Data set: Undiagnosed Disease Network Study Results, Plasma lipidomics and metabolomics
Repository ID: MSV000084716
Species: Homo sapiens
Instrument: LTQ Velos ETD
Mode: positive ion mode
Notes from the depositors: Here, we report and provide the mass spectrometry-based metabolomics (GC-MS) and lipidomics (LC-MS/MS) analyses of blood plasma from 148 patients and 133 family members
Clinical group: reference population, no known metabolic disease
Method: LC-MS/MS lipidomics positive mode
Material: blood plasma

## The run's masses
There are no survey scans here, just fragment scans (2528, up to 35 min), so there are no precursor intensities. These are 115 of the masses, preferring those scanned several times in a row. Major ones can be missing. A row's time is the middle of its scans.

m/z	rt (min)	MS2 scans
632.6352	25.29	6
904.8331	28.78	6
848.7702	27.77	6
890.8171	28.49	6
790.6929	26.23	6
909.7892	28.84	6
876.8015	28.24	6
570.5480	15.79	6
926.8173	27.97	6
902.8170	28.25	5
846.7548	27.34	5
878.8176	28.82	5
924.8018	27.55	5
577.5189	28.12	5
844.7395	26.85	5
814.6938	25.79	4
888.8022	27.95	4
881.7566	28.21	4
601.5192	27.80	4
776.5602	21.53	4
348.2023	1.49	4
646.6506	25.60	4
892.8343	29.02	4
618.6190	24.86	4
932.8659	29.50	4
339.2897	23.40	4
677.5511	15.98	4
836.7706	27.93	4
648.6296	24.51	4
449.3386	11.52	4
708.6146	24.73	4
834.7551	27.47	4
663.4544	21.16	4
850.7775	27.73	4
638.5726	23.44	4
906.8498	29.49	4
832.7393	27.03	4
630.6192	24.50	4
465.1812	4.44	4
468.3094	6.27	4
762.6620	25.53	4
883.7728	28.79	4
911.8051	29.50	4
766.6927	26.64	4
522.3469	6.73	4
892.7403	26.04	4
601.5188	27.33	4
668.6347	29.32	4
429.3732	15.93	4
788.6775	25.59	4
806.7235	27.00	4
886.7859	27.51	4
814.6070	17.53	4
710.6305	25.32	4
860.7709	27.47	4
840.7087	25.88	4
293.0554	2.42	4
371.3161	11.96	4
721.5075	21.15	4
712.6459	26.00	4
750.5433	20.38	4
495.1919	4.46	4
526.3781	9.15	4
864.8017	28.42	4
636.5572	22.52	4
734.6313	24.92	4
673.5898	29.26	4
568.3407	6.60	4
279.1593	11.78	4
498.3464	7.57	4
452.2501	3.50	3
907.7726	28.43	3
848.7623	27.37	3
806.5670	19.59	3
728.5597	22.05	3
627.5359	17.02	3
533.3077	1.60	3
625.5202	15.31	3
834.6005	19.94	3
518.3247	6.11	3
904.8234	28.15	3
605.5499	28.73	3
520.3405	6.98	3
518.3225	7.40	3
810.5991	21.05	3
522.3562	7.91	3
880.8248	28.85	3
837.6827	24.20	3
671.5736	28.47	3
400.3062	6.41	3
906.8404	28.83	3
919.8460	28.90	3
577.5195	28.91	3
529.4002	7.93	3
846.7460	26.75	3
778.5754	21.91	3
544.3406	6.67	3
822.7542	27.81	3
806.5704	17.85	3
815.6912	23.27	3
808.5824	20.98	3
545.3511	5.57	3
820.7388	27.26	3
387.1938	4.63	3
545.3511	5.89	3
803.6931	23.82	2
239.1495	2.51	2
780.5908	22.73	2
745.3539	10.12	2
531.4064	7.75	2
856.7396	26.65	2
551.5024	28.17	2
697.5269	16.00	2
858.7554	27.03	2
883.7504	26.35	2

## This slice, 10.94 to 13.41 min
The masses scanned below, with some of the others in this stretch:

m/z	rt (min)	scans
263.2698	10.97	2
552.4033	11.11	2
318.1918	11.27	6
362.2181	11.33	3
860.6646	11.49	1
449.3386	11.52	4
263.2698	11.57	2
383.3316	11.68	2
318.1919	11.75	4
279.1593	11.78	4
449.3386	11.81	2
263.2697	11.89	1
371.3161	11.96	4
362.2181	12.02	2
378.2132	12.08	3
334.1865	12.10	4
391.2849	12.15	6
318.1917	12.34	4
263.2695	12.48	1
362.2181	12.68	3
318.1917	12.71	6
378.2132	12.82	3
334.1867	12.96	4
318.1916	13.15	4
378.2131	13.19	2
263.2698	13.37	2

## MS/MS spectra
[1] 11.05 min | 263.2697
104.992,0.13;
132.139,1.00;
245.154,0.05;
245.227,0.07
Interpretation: Best ion formula, uncertain: C14H35N2O2+.
Assigned peaks:
- m/z 132.139 C7H18NO+

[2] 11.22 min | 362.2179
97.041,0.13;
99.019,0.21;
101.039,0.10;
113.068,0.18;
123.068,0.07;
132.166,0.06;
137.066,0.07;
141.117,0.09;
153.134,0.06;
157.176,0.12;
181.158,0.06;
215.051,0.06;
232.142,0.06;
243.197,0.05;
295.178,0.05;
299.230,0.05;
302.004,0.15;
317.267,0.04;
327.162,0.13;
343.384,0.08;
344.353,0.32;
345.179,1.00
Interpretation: The ion is C17H32NO7+. A better scan would help confirm this.

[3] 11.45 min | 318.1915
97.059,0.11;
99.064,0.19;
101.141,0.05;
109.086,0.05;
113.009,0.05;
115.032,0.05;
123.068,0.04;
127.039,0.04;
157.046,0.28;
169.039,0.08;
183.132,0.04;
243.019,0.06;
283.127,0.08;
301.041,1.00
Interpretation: The ion is C15H28NO6+. A better scan would help confirm this. Much of the strong signal is not assigned to this ion.

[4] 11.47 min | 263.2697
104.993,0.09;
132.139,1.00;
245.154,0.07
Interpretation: Best ion formula, uncertain: C14H35N2O2+.
Assigned peaks:
- m/z 132.139 C7H18NO+

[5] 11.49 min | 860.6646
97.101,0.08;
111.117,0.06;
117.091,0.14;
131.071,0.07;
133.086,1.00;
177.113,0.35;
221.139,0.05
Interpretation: Tentatively CCCCCCCCCCCCCCCCCCOCCOCCOCCOCCOCCOCCOCCOCCOCCOCCOCCOCCOCCO or a related isomer (C44H90O14, [M+NH4]+).
Assigned peaks:
- m/z 97.101 C7H13+
- m/z 111.117 C8H15+
- m/z 117.091 C6H13O2+
- m/z 131.071 C6H11O3+
- m/z 133.086 C6H13O3+
- m/z 177.113 C8H17O4+
- m/z 221.139 C10H21O5+

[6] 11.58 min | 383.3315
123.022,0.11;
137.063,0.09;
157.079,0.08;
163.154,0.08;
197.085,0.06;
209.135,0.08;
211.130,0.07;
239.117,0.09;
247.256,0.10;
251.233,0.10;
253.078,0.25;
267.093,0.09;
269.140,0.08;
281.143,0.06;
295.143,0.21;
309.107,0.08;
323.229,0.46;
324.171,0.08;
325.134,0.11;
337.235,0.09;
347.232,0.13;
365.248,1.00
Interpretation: Best ion formula, uncertain: C27H43O+. A better scan would help confirm this.

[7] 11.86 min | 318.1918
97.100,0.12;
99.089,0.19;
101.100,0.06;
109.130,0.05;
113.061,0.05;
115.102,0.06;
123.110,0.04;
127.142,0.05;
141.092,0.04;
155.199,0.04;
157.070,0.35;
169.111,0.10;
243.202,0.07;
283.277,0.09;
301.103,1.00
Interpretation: The ion is C15H28NO6+. A better scan would help confirm this. Much of the strong signal is not assigned to this ion.

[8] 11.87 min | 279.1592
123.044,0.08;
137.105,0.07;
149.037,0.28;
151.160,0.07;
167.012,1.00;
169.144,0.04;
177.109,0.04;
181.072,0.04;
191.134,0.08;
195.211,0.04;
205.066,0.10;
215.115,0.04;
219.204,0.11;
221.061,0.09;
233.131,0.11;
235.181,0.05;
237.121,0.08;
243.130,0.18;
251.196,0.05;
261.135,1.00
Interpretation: Best ion formula, uncertain: C16H23O4+. A better scan would help confirm this. Much of the strong signal is not assigned to this ion.

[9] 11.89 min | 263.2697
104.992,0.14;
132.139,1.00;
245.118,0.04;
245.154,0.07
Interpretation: Best ion formula, uncertain: C14H35N2O2+.
Assigned peaks:
- m/z 132.139 C7H18NO+

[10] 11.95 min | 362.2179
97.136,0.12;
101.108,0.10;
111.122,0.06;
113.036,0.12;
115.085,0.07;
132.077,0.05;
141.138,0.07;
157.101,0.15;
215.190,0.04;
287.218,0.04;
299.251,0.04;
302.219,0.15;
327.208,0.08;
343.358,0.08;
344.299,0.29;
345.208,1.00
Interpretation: The ion is C17H32NO7+. A better scan would help confirm this.

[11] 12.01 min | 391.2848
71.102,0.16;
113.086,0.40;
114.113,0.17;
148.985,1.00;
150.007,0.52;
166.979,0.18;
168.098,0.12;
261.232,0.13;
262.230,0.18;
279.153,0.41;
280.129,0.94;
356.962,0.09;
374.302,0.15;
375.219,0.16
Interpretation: Best ion formula, uncertain: C24H39O4+. Much of the strong signal is not assigned to this ion.

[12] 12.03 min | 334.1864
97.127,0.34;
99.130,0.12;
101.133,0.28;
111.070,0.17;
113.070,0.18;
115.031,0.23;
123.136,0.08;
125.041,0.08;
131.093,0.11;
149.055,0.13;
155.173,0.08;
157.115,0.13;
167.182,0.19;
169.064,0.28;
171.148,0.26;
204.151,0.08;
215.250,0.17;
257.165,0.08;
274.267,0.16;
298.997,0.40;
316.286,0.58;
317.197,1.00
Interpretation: The ion is C15H28NO7+. A better scan would help confirm this.

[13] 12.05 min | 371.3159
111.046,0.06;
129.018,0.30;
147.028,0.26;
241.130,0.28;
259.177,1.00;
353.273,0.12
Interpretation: Best ion formula, uncertain: C22H43O4+. A better scan would help confirm this. Much of the strong signal is not assigned to this ion.

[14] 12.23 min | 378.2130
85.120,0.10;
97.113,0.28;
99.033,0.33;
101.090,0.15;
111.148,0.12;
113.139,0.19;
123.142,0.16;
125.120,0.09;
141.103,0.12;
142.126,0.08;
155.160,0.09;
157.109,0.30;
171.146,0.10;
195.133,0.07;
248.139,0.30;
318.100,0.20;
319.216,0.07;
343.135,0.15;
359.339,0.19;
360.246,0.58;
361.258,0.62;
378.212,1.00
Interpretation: Best ion formula, uncertain: C17H32NO8+. A better scan would help confirm this.

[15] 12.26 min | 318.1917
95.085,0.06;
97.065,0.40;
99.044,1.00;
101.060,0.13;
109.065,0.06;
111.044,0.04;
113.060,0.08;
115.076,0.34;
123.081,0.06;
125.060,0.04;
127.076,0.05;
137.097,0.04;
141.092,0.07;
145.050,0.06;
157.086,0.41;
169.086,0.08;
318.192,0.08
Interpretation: C15H28NO6+; most likely C15H24O6 as [M+NH4]+. No structure assigned.
Assigned peaks:
- m/z 95.085 C7H11+
- m/z 97.065 C6H9O+
- m/z 99.044 C5H7O2+
- m/z 101.060 C5H9O2+
- m/z 109.065 C7H9O+
- m/z 111.044 C6H7O2+
- m/z 113.060 C6H9O2+
- m/z 115.076 C6H11O2+
- m/z 123.081 C8H11O+
- m/z 125.060 C7H9O2+
- m/z 127.076 C7H11O2+
- m/z 137.097 C9H13O+
- m/z 141.092 C8H13O2+
- m/z 145.050 C6H9O4+
- m/z 157.086 C8H13O3+
- m/z 169.086 C9H13O3+
- m/z 318.192 C15H28NO6+ precursor
Ranked candidates for C15H24O6 [M+NH4]+:
- CC=COC1C(C2COC(C)(C)O2)OC2OC(C)(C)OC21: 11%
- other: 89%

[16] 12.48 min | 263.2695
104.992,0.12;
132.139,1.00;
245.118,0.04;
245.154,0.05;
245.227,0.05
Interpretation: Best ion formula, uncertain: C14H35N2O2+.
Assigned peaks:
- m/z 132.139 C7H18NO+

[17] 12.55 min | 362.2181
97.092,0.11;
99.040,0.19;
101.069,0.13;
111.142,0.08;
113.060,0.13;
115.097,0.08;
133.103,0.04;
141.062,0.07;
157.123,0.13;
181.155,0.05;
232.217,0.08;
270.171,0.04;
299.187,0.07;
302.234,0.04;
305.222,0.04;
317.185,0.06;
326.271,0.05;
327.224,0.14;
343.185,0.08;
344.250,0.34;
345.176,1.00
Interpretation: The ion is C17H32NO7+. A better scan would help confirm this.

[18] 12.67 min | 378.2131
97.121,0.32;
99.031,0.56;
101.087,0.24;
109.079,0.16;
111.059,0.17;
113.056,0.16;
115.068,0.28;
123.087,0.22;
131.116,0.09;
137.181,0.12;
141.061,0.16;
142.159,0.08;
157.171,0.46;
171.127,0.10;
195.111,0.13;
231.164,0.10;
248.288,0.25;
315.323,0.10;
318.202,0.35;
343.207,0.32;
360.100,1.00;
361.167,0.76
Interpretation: Best ion formula, uncertain: C17H32NO8+. A better scan would help confirm this. Much of the strong signal is not assigned to this ion.

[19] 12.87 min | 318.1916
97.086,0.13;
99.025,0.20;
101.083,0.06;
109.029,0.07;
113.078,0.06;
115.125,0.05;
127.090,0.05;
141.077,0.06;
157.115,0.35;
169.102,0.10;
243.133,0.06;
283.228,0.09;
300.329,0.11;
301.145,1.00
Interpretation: The ion is C15H28NO6+. A better scan would help confirm this. Much of the strong signal is not assigned to this ion.

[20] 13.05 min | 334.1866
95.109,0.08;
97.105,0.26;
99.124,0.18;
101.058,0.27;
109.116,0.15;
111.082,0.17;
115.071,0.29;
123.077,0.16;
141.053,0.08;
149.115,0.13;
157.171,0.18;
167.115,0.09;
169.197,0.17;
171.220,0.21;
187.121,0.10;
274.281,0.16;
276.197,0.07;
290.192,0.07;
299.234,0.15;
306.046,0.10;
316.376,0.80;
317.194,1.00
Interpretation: Low-mass fragments fit 157.171 C9H21N2+. No confident formula. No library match.

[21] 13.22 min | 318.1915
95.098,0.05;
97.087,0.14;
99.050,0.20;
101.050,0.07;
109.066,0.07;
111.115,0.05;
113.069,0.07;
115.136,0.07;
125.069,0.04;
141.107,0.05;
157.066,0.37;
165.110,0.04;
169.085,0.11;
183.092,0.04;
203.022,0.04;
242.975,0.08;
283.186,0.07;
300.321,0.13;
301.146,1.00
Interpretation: The ion is C15H28NO6+. A better scan would help confirm this. Much of the strong signal is not assigned to this ion.

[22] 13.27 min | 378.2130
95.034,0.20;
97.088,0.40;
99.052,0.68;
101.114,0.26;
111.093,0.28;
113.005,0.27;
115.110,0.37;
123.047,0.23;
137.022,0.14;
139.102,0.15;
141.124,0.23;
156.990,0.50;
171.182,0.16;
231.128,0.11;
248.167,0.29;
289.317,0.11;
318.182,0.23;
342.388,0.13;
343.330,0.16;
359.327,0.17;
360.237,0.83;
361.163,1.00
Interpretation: Best ion formula, uncertain: C17H32NO8+. A better scan would help confirm this.

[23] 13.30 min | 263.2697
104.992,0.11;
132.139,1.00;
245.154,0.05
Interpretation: Best ion formula, uncertain: C14H35N2O2+.
Assigned peaks:
- m/z 132.139 C7H18NO+

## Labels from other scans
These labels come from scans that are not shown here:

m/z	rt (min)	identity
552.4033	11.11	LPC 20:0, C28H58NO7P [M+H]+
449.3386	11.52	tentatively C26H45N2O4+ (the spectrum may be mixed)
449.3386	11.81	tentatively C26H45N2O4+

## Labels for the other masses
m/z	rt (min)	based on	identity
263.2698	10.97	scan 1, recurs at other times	tentatively C14H35N2O2+ (perhaps background, or a peak's tail)
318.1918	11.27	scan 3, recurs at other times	probably C15H28NO6+ (the spectrum may be mixed) (perhaps background, or a peak's tail)
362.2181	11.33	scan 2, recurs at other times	probably C17H32NO7+ (perhaps background, or a peak's tail)
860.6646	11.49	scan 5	tentatively CCCCCCCCCCCCCCCCCCOCCOCCOCCOCCOCCOCCOCCOCCOCCOCCOCCOCCOCCO or an isomer, C44H90O14 [M+NH4]+, usually a lab contaminant
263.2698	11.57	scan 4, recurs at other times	tentatively C14H35N2O2+ (perhaps background, or a peak's tail)
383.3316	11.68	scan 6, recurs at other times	tentatively C27H43O+ (perhaps background, or a peak's tail)
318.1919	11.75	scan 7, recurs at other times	probably C15H28NO6+ (the spectrum may be mixed) (perhaps background, or a peak's tail)
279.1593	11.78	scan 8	tentatively C16H23O4+ (the spectrum may be mixed)
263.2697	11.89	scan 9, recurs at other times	tentatively C14H35N2O2+ (perhaps background, or a peak's tail)
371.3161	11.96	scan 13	tentatively C22H43O4+ (the spectrum may be mixed)
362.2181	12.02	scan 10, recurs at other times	probably C17H32NO7+ (perhaps background, or a peak's tail)
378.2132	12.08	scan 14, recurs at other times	tentatively C17H32NO8+ (perhaps background, or a peak's tail)
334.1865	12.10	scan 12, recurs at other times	probably C15H28NO7+ (perhaps background, or a peak's tail)
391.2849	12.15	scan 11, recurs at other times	tentatively C24H39O4+ (the spectrum may be mixed) (perhaps background, or a peak's tail)
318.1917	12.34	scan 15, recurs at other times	probably C15H24O6 [M+NH4]+ (perhaps background, or a peak's tail)
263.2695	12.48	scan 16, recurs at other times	tentatively C14H35N2O2+ (perhaps background, or a peak's tail)
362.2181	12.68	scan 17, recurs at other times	probably C17H32NO7+ (perhaps background, or a peak's tail)
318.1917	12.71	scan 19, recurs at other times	probably C15H28NO6+ (the spectrum may be mixed) (perhaps background, or a peak's tail)
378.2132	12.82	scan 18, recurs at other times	tentatively C17H32NO8+ (the spectrum may be mixed) (perhaps background, or a peak's tail)
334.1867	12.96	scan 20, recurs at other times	unknown (perhaps background, or a peak's tail)
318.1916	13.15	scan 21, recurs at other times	probably C15H28NO6+ (the spectrum may be mixed) (perhaps background, or a peak's tail)
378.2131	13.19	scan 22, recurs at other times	tentatively C17H32NO8+ (perhaps background, or a peak's tail)
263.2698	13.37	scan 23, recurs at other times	tentatively C14H35N2O2+ (perhaps background, or a peak's tail)